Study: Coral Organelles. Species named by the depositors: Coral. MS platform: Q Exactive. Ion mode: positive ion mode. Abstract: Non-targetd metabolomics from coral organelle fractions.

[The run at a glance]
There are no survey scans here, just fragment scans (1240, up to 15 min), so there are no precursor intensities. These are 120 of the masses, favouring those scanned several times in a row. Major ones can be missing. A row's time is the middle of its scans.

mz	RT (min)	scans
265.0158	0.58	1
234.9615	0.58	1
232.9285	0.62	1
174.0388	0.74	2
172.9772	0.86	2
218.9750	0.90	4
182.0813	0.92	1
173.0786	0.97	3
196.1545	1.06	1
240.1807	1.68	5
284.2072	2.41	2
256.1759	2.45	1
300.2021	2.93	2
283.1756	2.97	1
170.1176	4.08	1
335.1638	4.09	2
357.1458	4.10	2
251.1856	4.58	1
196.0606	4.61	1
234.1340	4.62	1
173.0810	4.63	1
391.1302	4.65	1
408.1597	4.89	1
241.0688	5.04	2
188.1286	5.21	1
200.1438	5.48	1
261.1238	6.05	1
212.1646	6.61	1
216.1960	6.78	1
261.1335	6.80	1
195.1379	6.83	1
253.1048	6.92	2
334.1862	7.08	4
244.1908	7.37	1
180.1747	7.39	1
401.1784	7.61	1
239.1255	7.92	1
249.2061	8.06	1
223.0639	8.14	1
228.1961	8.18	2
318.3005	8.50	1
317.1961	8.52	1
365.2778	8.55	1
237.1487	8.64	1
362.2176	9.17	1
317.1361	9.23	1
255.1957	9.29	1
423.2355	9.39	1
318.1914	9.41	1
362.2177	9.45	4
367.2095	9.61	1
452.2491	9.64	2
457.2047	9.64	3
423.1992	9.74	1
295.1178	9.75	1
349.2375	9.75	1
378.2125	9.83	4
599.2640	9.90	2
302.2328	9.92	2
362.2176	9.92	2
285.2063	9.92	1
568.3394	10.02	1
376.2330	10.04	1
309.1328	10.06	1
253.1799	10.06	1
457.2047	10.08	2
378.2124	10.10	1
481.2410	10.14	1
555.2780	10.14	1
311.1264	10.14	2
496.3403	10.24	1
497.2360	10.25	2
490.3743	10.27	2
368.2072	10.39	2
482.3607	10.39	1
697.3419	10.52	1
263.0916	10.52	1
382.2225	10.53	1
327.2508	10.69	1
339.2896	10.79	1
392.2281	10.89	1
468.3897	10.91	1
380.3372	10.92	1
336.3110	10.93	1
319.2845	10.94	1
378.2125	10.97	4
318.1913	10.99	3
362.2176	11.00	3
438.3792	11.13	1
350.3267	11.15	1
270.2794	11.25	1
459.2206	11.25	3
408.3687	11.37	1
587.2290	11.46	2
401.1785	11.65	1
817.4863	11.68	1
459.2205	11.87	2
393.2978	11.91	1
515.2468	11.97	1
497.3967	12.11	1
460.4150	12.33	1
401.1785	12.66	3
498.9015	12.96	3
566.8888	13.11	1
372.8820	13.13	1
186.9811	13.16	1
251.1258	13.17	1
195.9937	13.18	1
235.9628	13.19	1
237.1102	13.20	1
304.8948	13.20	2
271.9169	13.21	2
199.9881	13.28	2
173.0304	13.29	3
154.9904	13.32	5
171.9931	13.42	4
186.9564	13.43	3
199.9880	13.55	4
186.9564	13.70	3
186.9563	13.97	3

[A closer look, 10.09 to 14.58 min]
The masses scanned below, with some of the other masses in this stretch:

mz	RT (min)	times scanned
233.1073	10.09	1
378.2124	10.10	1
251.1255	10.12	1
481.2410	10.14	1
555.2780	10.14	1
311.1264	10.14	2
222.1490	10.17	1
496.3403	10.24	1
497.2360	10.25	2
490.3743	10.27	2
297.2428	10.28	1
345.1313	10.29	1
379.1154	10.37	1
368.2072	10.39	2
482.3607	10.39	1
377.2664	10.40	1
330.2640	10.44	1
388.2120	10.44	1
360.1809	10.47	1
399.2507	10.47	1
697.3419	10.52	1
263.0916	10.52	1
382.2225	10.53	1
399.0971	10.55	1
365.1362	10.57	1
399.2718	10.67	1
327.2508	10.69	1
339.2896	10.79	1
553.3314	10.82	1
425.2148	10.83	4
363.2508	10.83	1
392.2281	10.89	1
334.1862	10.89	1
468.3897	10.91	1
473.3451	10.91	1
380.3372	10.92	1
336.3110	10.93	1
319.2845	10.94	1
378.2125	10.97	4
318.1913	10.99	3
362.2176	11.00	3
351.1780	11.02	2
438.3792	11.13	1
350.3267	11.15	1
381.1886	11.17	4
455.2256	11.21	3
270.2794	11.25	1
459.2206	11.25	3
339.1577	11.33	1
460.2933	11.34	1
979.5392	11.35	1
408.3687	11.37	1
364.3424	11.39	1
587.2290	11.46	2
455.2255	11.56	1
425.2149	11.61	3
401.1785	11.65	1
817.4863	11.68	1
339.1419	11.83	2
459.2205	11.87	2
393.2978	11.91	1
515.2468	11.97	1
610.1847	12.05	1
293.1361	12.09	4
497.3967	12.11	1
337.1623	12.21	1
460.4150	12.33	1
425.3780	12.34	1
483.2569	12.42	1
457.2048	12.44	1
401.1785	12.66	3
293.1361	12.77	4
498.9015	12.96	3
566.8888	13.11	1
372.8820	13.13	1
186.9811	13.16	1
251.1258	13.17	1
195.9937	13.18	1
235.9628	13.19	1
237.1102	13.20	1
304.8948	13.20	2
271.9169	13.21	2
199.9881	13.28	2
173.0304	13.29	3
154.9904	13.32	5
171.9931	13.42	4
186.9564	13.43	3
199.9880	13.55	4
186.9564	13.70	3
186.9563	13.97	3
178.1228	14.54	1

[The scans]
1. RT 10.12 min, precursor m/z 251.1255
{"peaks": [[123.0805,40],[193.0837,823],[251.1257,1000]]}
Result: Likely formula C12H20O4 ([M+Na]+, ion C12H20NaO4+).
Peak formulas, by exact mass: 251.1257 precursor; 193.0837 C9H14NaO3+

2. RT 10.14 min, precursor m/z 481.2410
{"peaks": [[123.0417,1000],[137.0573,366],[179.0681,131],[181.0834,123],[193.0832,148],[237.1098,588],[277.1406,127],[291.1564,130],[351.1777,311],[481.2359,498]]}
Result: Likely formula C23H38O9 ([M+Na]+, ion C23H38NaO9+).
Peak formulas, by exact mass: 481.2359 precursor; 351.1777 C17H28NaO6+; 291.1564 C15H24NaO4+; 277.1406 C14H22NaO4+; 237.1098 C11H18NaO4+; 193.0832 C9H14NaO3+; 181.0834 C8H14NaO3+; 179.0681 C8H12NaO3+; 137.0573 C6H10NaO2+

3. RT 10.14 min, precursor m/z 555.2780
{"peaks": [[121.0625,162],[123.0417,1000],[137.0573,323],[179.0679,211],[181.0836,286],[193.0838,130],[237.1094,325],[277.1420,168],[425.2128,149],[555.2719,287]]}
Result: Tentative formulas, best first: C26H44NaO11+, score 0.27.

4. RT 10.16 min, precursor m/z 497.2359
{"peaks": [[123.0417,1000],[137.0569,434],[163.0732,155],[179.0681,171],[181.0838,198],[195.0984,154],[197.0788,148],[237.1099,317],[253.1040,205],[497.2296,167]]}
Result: Likely formula C23H38O10 ([M+Na]+, ion C23H38NaO10+).
Peak formulas, by exact mass: 253.1040 C11H18NaO5+; 237.1099 C11H18NaO4+; 197.0788 C8H14NaO4+; 181.0838 C8H14NaO3+; 179.0681 C8H12NaO3+; 163.0732 C8H12NaO2+; 137.0569 C6H10NaO2+

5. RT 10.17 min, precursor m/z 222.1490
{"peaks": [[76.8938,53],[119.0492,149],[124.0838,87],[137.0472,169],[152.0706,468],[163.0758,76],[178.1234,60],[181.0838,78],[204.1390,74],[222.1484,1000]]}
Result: Ion formula C13H20NO2+; adduct and structure open. Likely class: Benzene and substituted derivatives.
Peak formulas, by exact mass: 222.1484 precursor; 204.1390 C13H18NO+; 178.1234 C11H16NO+; 163.0758 C10H11O2+; 152.0706 C8H10NO2+; 137.0472 C7H7NO2+•; 119.0492 C8H7O+

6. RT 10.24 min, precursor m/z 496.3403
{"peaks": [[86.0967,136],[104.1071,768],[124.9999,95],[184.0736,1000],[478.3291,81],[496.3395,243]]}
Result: Fragments are those of a lysophosphatidylcholine. Mass fits LPC 16:0, C24H50NO7P, as [M+H]+.
Peak formulas, by exact mass: 496.3395 precursor; 478.3291 C24H49NO6P+; 184.0736 C5H15NO4P+; 124.9999 C2H6O4P+; 104.1071 C5H14NO+; 86.0967 C5H12N+

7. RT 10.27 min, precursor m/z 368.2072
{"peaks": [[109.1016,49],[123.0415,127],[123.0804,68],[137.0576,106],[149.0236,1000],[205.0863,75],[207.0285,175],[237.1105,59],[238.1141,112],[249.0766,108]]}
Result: Likely formula C19H26O6 ([M+NH4]+, ion C19H30NO6+). Likely class: Benzene and substituted derivatives.
Peak formulas, by exact mass: 205.0863 C12H13O3+; 149.0236 C8H5O3+; 109.1016 C8H13+

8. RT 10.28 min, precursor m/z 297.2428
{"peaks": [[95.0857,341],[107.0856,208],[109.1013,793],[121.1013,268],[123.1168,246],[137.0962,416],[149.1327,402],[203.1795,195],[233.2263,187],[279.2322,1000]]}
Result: Ion formula C18H33O3+; adduct and structure open.
Peak formulas, by exact mass: 279.2322 C18H31O2+; 233.2263 C17H29+; 203.1795 C15H23+; 149.1327 C11H17+; 137.0962 C9H13O+; 123.1168 C9H15+; 121.1013 C9H13+; 109.1013 C8H13+; 107.0856 C8H11+; 95.0857 C7H11+

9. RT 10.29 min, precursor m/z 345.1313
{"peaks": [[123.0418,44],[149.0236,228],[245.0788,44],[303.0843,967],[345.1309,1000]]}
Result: Likely formula C17H22O6 ([M+Na]+, ion C17H22NaO6+). Likely class: Benzene and substituted derivatives.
Peak formulas, by exact mass: 345.1309 precursor; 303.0843 C14H16NaO6+; 245.0788 C12H14NaO4+; 149.0236 C8H5O3+

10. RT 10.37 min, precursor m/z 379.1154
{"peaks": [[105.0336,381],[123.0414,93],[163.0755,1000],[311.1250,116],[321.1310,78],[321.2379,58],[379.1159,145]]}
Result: Ion formula C20H20NaO6+; adduct and structure open.
Peak formulas, by exact mass: 379.1159 precursor; 163.0755 C10H11O2+; 105.0336 C7H5O+

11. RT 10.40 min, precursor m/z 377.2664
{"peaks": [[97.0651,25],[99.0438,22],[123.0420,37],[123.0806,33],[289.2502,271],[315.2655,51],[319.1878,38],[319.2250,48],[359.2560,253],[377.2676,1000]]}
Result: Likely formula C21H38O4 ([M+Na]+, ion C21H38NaO4+).
Peak formulas, by exact mass: 377.2676 precursor; 359.2560 C21H36NaO3+; 319.2250 C18H32NaO3+; 319.1878 C17H28NaO4+; 315.2655 C20H36NaO+; 289.2502 C18H34NaO+; 99.0438 C5H7O2+; 97.0651 C6H9O+
Ranked candidates for C21H38O4 [M+Na]+: Rioprostil, CCCCC(C)(O)CC=CC1C(O)CC(=O)C1CCCCCCCO (0.12); CCCCC(CC)CC(C)=CC1(CC)CC(CC)C(CC(=O)O)OO1 (0.06); none of these (0.82)

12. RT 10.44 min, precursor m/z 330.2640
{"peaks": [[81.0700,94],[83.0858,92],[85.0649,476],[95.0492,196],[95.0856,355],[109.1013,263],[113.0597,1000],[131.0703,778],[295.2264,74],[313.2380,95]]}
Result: Ion formula C18H36NO4+; adduct and structure open.
Peak formulas, by exact mass: 313.2380 C18H33O4+; 295.2264 C18H31O3+; 131.0703 C6H11O3+; 113.0597 C6H9O2+; 109.1013 C8H13+; 95.0856 C7H11+; 95.0492 C6H7O+; 85.0649 C5H9O+; 83.0858 C6H11+; 81.0700 C6H9+

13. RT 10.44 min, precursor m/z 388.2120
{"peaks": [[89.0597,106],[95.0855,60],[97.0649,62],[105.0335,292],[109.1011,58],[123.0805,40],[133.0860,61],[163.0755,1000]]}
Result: Ion formula C22H30NO5+; adduct and structure open.
Peak formulas, by exact mass: 163.0755 C10H11O2+; 109.1011 C8H13+; 105.0335 C7H5O+; 97.0649 C6H9O+; 95.0855 C7H11+

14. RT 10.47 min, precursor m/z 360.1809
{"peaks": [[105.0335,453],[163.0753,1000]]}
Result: Ion formula C20H26NO5+; adduct and structure open. Likely class: Benzene and substituted derivatives.
Peak formulas, by exact mass: 163.0753 C10H11O2+; 105.0335 C7H5O+

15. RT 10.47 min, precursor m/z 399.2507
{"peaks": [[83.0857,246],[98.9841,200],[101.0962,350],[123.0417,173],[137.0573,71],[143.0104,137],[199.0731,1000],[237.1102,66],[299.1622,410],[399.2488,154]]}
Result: [M+H]+ of C18H39O7P: Tri(butoxyethyl)phosphate, CCCCOCCOP(=O)(OCCOCCCC)OCCOCCCC. Likely class: Organic phosphoric acids and derivatives.
Peak formulas, by exact mass: 399.2488 precursor; 299.1622 C12H28O6P+; 199.0731 C6H16O5P+; 143.0104 C2H8O5P+; 101.0962 C6H13O+; 98.9841 H4O4P+; 83.0857 C6H11+
Ranked candidates for C18H39O7P [M+H]+: Tri(butoxyethyl)phosphate, CCCCOCCOP(=O)(OCCOCCCC)OCCOCCCC (0.91); none of these (0.09)

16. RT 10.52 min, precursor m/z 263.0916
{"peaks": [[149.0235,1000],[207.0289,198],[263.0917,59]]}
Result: Ion formula C14H15O5+; adduct and structure open.
Peak formulas, by exact mass: 263.0917 precursor; 207.0289 C10H7O5+; 149.0235 C8H5O3+

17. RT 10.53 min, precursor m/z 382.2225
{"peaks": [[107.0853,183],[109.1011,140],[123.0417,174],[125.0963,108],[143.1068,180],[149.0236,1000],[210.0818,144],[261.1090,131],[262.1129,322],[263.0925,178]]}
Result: Likely formula C20H28O6 ([M+NH4]+, ion C20H32NO6+). Likely class: Benzene and substituted derivatives.
Peak formulas, by exact mass: 149.0236 C8H5O3+; 143.1068 C8H15O2+; 125.0963 C8H13O+; 109.1011 C8H13+; 107.0853 C8H11+

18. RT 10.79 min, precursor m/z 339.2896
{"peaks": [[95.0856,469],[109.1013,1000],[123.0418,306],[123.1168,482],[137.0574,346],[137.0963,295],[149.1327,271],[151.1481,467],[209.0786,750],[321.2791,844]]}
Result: Ion formula C21H39O3+; adduct and structure open.
Peak formulas, by exact mass: 321.2791 C21H37O2+; 151.1481 C11H19+; 149.1327 C11H17+; 137.0963 C9H13O+; 123.1168 C9H15+; 109.1013 C8H13+; 95.0856 C7H11+

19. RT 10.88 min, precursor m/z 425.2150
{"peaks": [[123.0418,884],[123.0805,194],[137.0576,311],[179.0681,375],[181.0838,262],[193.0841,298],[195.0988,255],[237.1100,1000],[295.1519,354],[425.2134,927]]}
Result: Likely formula C20H34O8 ([M+Na]+, ion C20H34NaO8+).
Peak formulas, by exact mass: 425.2134 precursor; 295.1519 C14H24NaO5+; 237.1100 C11H18NaO4+; 195.0988 C9H16NaO3+; 193.0841 C9H14NaO3+; 181.0838 C8H14NaO3+; 179.0681 C8H12NaO3+; 137.0576 C6H10NaO2+

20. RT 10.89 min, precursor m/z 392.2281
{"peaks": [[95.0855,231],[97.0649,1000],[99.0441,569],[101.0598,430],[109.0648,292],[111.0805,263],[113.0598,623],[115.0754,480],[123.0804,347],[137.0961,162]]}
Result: Best ion formula, uncertain: C18H34NO8+.
Peak formulas, by exact mass: 137.0961 C9H13O+; 115.0754 C6H11O2+; 113.0598 C6H9O2+; 111.0805 C7H11O+; 109.0648 C7H9O+; 101.0598 C5H9O2+; 99.0441 C5H7O2+; 97.0649 C6H9O+; 95.0855 C7H11+

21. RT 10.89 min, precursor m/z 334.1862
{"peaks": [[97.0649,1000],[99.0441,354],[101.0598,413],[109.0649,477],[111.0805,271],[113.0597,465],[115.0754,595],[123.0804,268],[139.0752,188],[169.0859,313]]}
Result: Ion formula C15H28NO7+; adduct and structure open.
Peak formulas, by exact mass: 169.0859 C9H13O3+; 139.0752 C8H11O2+; 115.0754 C6H11O2+; 113.0597 C6H9O2+; 111.0805 C7H11O+; 109.0649 C7H9O+; 101.0598 C5H9O2+; 99.0441 C5H7O2+; 97.0649 C6H9O+

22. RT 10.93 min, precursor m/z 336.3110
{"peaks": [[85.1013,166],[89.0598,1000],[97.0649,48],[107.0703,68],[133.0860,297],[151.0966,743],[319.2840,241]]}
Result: Likely Triethylene Glycol Monododecyl Ether, CCCCCCCCCCCCOCCOCCOCCO or a close isomer (C18H38O4, [M+NH4]+). Likely class: Organooxygen compounds.
Peak formulas, by exact mass: 319.2840 C18H39O4+; 151.0966 C6H15O4+; 107.0703 C4H11O3+; 97.0649 C6H9O+; 85.1013 C6H13+

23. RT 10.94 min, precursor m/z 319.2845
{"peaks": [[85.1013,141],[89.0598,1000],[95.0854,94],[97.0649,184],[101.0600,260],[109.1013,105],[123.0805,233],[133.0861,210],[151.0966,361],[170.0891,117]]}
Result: Appears at about the same time as scan 22, and together they fit one molecule, C18H38O4, as [M+NH4]+ there and [M+H]+ here. That would make the ion C18H39O4+.
Peak formulas, by exact mass: 151.0966 C6H15O4+; 109.1013 C8H13+; 101.0600 C5H9O2+; 97.0649 C6H9O+; 95.0854 C7H11+; 85.1013 C6H13+

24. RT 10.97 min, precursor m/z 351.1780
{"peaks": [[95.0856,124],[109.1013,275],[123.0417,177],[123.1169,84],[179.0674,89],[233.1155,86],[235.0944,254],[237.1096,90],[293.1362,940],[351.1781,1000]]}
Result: Likely formula C17H28O6 ([M+Na]+, ion C17H28NaO6+).
Peak formulas, by exact mass: 351.1781 precursor; 293.1362 C14H22NaO5+; 237.1096 C11H18NaO4+; 235.0944 C11H16NaO4+; 233.1155 C12H18NaO3+; 179.0674 C8H12NaO3+; 123.1169 C9H15+; 109.1013 C8H13+; 95.0856 C7H11+

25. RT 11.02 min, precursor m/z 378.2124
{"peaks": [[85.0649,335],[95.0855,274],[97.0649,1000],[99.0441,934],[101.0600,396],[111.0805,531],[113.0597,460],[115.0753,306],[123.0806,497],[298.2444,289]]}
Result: Ion formula C17H32NO8+; adduct and structure open.
Peak formulas, by exact mass: 115.0753 C6H11O2+; 113.0597 C6H9O2+; 111.0805 C7H11O+; 101.0600 C5H9O2+; 99.0441 C5H7O2+; 97.0649 C6H9O+; 95.0855 C7H11+; 85.0649 C5H9O+
Ranked candidates for C17H28O8 [M+NH4]+: C(OCC(COCC1CO1)(COCC1CO1)COCC1CO1)C1CO1 (0.25); none of these (0.75)

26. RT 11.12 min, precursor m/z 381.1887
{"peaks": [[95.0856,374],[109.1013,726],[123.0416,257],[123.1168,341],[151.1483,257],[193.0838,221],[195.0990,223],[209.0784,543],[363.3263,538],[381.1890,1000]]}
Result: Likely formula C18H30O7 ([M+Na]+, ion C18H30NaO7+).
Peak formulas, by exact mass: 381.1890 precursor; 209.0784 C9H14NaO4+; 195.0990 C9H16NaO3+; 193.0838 C9H14NaO3+; 151.1483 C11H19+; 123.1168 C9H15+; 109.1013 C8H13+; 95.0856 C7H11+

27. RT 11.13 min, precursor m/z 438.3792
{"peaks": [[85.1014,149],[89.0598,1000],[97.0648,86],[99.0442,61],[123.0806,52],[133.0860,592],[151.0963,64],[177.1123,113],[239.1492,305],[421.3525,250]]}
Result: Likely formula C23H48O6 ([M+NH4]+, ion C23H52NO6+). Likely class: Organooxygen compounds.
Peak formulas, by exact mass: 421.3525 C23H49O6+; 239.1492 C10H23O6+; 151.0963 C6H15O4+; 99.0442 C5H7O2+; 97.0648 C6H9O+; 85.1014 C6H13+

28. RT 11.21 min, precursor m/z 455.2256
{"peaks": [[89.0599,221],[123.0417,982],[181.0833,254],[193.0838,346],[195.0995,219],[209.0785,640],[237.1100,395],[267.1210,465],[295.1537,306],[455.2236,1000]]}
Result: Likely formula C21H36O9 ([M+Na]+, ion C21H36NaO9+).
Peak formulas, by exact mass: 455.2236 precursor; 295.1537 C16H23O5+; 267.1210 C12H20NaO5+; 237.1100 C11H18NaO4+; 209.0785 C9H14NaO4+; 195.0995 C9H16NaO3+; 193.0838 C9H14NaO3+; 181.0833 C8H14NaO3+; 89.0599 C4H9O2+

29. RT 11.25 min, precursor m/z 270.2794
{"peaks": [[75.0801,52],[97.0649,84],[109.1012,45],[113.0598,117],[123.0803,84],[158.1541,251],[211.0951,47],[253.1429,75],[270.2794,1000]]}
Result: Ion formula C17H36NO+; adduct and structure open.
Peak formulas, by exact mass: 270.2794 precursor; 158.1541 C9H20NO+; 109.1012 C8H13+; 97.0649 C6H9O+; 75.0801 C4H11O+

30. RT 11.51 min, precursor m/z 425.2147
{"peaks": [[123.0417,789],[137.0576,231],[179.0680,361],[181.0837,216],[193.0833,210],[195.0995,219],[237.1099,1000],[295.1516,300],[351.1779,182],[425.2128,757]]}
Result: Likely formula C20H34O8 ([M+Na]+, ion C20H34NaO8+).
Peak formulas, by exact mass: 425.2128 precursor; 351.1779 C17H28NaO6+; 295.1516 C14H24NaO5+; 237.1099 C11H18NaO4+; 195.0995 C9H16NaO3+; 193.0833 C9H14NaO3+; 181.0837 C8H14NaO3+; 179.0680 C8H12NaO3+; 137.0576 C6H10NaO2+

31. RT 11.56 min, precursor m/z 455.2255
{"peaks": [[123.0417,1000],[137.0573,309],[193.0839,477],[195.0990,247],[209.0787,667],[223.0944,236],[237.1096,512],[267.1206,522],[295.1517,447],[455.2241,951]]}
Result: Likely formula C21H36O9 ([M+Na]+, ion C21H36NaO9+).
Peak formulas, by exact mass: 455.2241 precursor; 295.1517 C14H24NaO5+; 267.1206 C12H20NaO5+; 237.1096 C11H18NaO4+; 223.0944 C10H16NaO4+; 209.0787 C9H14NaO4+; 195.0990 C9H16NaO3+; 193.0839 C9H14NaO3+; 137.0573 C6H10NaO2+

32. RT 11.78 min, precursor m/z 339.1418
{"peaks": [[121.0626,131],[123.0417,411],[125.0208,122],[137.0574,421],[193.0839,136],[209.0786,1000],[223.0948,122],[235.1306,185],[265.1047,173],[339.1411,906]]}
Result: Likely formula C15H24O7 ([M+Na]+, ion C15H24NaO7+).
Peak formulas, by exact mass: 339.1411 precursor; 265.1047 C12H18NaO5+; 235.1306 C12H20NaO3+; 223.0948 C10H16NaO4+; 209.0786 C9H14NaO4+; 193.0839 C9H14NaO3+; 137.0574 C6H10NaO2+; 125.0208 C4H6NaO3+; 121.0626 C6H10NaO+

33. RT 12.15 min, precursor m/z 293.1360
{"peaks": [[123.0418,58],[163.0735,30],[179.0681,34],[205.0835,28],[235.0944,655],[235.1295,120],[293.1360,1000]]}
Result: Likely formula C14H22O5 ([M+Na]+, ion C14H22NaO5+).
Peak formulas, by exact mass: 293.1360 precursor; 235.0944 C11H16NaO4+; 205.0835 C10H14NaO3+; 179.0681 C8H12NaO3+; 163.0735 C8H12NaO2+

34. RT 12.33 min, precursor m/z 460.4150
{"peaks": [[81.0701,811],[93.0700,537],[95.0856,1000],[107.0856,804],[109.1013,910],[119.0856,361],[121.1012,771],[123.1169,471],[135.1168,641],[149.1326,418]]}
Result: Likely formula C30H50O2 ([M+NH4]+, ion C30H54NO2+). Likely class: Prenol lipids.
Peak formulas, by exact mass: 149.1326 C11H17+; 135.1168 C10H15+; 123.1169 C9H15+; 121.1012 C9H13+; 119.0856 C9H11+; 109.1013 C8H13+; 107.0856 C8H11+; 95.0856 C7H11+; 93.0700 C7H9+; 81.0701 C6H9+
Ranked candidates for C30H50O2 [M+NH4]+: diepoxysqualene, CC(=CCCC=C(C)CCC=C(C)CCC1OC1(C)C)CCC=C(C)CCC1OC1(C)C (0.20); CC(=CCCC=C(C)CCC1OC1(C)C)CCC=C(C)CCC=C(C)CCC1OC1(C)C (0.03); none of these (0.77)

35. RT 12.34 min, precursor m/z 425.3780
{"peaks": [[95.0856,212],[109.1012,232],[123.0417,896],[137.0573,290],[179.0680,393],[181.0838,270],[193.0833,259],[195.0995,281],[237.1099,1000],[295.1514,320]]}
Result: Fragments with one fitting formula: 109.1012 C8H13+, 95.0856 C7H11+.

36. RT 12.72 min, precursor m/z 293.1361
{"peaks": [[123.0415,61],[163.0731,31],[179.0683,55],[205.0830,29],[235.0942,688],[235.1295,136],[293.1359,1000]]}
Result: Likely formula C14H22O5 ([M+Na]+, ion C14H22NaO5+).
Peak formulas, by exact mass: 293.1359 precursor; 235.0942 C11H16NaO4+; 205.0830 C10H14NaO3+; 179.0683 C8H12NaO3+; 163.0731 C8H12NaO2+

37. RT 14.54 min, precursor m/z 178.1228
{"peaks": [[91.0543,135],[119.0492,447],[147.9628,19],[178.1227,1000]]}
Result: Ion formula C11H16NO+; adduct and structure open.
Peak formulas, by exact mass: 178.1227 precursor; 119.0492 C8H7O+; 91.0543 C7H7+
Ranked candidates for C11H16NO [M]+: trimethyl(phenacyl)azanium, C[N+](C)(C)CC(=O)c1ccccc1 (0.51); none of these (0.49)

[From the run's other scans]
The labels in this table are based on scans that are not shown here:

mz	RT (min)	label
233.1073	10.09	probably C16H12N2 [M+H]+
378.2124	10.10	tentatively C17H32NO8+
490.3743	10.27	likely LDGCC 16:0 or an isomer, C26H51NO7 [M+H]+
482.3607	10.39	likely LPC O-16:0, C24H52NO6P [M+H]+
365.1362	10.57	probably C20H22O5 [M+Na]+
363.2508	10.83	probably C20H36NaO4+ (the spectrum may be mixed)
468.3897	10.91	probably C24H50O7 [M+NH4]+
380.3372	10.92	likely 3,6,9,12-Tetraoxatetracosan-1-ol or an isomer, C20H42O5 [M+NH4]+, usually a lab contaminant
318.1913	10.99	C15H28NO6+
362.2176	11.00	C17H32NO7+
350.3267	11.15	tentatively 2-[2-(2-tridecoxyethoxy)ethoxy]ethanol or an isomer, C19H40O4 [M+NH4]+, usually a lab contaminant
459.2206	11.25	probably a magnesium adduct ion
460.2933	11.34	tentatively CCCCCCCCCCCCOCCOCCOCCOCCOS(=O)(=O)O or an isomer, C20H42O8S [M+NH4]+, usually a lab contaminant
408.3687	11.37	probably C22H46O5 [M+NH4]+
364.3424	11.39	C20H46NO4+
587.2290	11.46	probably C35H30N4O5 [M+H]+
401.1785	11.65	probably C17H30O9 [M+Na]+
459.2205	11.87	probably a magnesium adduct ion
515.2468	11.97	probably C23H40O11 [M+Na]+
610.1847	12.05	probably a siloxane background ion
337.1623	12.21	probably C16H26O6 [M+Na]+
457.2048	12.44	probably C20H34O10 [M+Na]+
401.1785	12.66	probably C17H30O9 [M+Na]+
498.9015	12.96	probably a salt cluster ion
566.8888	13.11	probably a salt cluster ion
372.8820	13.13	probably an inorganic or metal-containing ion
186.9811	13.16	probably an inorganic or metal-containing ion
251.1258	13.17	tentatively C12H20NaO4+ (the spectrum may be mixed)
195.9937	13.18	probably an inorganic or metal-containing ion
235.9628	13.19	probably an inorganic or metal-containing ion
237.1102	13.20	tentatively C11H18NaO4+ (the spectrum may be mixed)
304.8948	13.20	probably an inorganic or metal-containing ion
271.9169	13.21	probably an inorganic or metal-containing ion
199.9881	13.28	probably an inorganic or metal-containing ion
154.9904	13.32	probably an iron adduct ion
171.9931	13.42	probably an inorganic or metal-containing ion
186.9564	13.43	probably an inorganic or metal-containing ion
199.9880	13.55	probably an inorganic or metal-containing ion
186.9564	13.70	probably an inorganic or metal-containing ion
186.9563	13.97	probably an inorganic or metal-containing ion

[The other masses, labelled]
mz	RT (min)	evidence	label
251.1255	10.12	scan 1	probably C12H20O4 [M+Na]+
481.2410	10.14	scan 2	probably C23H38O9 [M+Na]+
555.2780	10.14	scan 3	unknown
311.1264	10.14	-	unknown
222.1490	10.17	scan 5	C13H20NO2+
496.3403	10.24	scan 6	LPC 16:0, C24H50NO7P [M+H]+
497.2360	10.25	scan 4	probably C23H38O10 [M+Na]+
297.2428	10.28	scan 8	C18H33O3+
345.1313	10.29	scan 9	probably C17H22O6 [M+Na]+
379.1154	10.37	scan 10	C20H20NaO6+
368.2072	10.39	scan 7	probably C19H26O6 [M+NH4]+
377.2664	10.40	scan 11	probably C21H38O4 [M+Na]+
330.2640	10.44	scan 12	C18H36NO4+
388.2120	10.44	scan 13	C22H30NO5+
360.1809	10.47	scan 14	C20H26NO5+
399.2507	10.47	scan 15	Tri(butoxyethyl)phosphate, C18H39O7P [M+H]+, usually a lab contaminant
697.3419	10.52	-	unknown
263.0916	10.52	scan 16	C14H15O5+
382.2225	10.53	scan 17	probably C20H28O6 [M+NH4]+
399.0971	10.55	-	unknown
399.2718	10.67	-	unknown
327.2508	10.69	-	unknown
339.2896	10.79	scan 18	C21H39O3+
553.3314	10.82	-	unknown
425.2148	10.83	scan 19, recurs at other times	probably C20H34O8 [M+Na]+ (perhaps background, or a peak's tail)
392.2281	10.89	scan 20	tentatively C18H34NO8+
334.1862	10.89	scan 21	C15H28NO7+
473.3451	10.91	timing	probably [M+Na]+ of the molecule that gives 468.3897 (C24H50O7)
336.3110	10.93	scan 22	likely Triethylene Glycol Monododecyl Ether or an isomer, C18H38O4 [M+NH4]+, usually a lab contaminant
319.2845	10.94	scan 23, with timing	probably [M+H]+ of the molecule that gives 336.3110 (likely Triethylene Glycol Monododecyl Ether or an isomer), usually a lab contaminant
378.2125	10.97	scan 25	C17H32NO8+
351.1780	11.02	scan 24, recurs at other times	probably C17H28O6 [M+Na]+ (perhaps background, or a peak's tail)
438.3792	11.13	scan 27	probably C23H48O6 [M+NH4]+
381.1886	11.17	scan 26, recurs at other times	probably C18H30O7 [M+Na]+ (perhaps background, or a peak's tail)
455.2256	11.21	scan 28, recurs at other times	probably C21H36O9 [M+Na]+ (perhaps background, or a peak's tail)
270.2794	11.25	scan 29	C17H36NO+
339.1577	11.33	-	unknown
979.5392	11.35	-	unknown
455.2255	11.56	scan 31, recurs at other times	probably C21H36O9 [M+Na]+ (perhaps background, or a peak's tail)
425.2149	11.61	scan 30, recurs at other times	probably C20H34O8 [M+Na]+ (perhaps background, or a peak's tail)
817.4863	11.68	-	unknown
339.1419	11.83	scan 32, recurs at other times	probably C15H24O7 [M+Na]+ (perhaps background, or a peak's tail)
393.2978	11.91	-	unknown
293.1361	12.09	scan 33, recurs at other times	probably C14H22O5 [M+Na]+ (perhaps background, or a peak's tail)
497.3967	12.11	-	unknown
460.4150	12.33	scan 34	probably C30H50O2 [M+NH4]+
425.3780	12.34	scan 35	unknown
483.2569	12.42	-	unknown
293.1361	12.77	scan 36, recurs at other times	probably C14H22O5 [M+Na]+ (perhaps background, or a peak's tail)
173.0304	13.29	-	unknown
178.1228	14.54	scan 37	C11H16NO+

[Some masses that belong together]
- At 10.91 min, 2 masses probably come from one molecule, C24H50O7: 468.3897 [M+NH4]+ and 473.3451 [M+Na]+.
- At 10.93 min, 2 masses probably come from one molecule, likely Triethylene Glycol Monododecyl Ether or an isomer (C18H38O4), usually a lab contaminant: 336.3110 [M+NH4]+ and 319.2845 [M+H]+.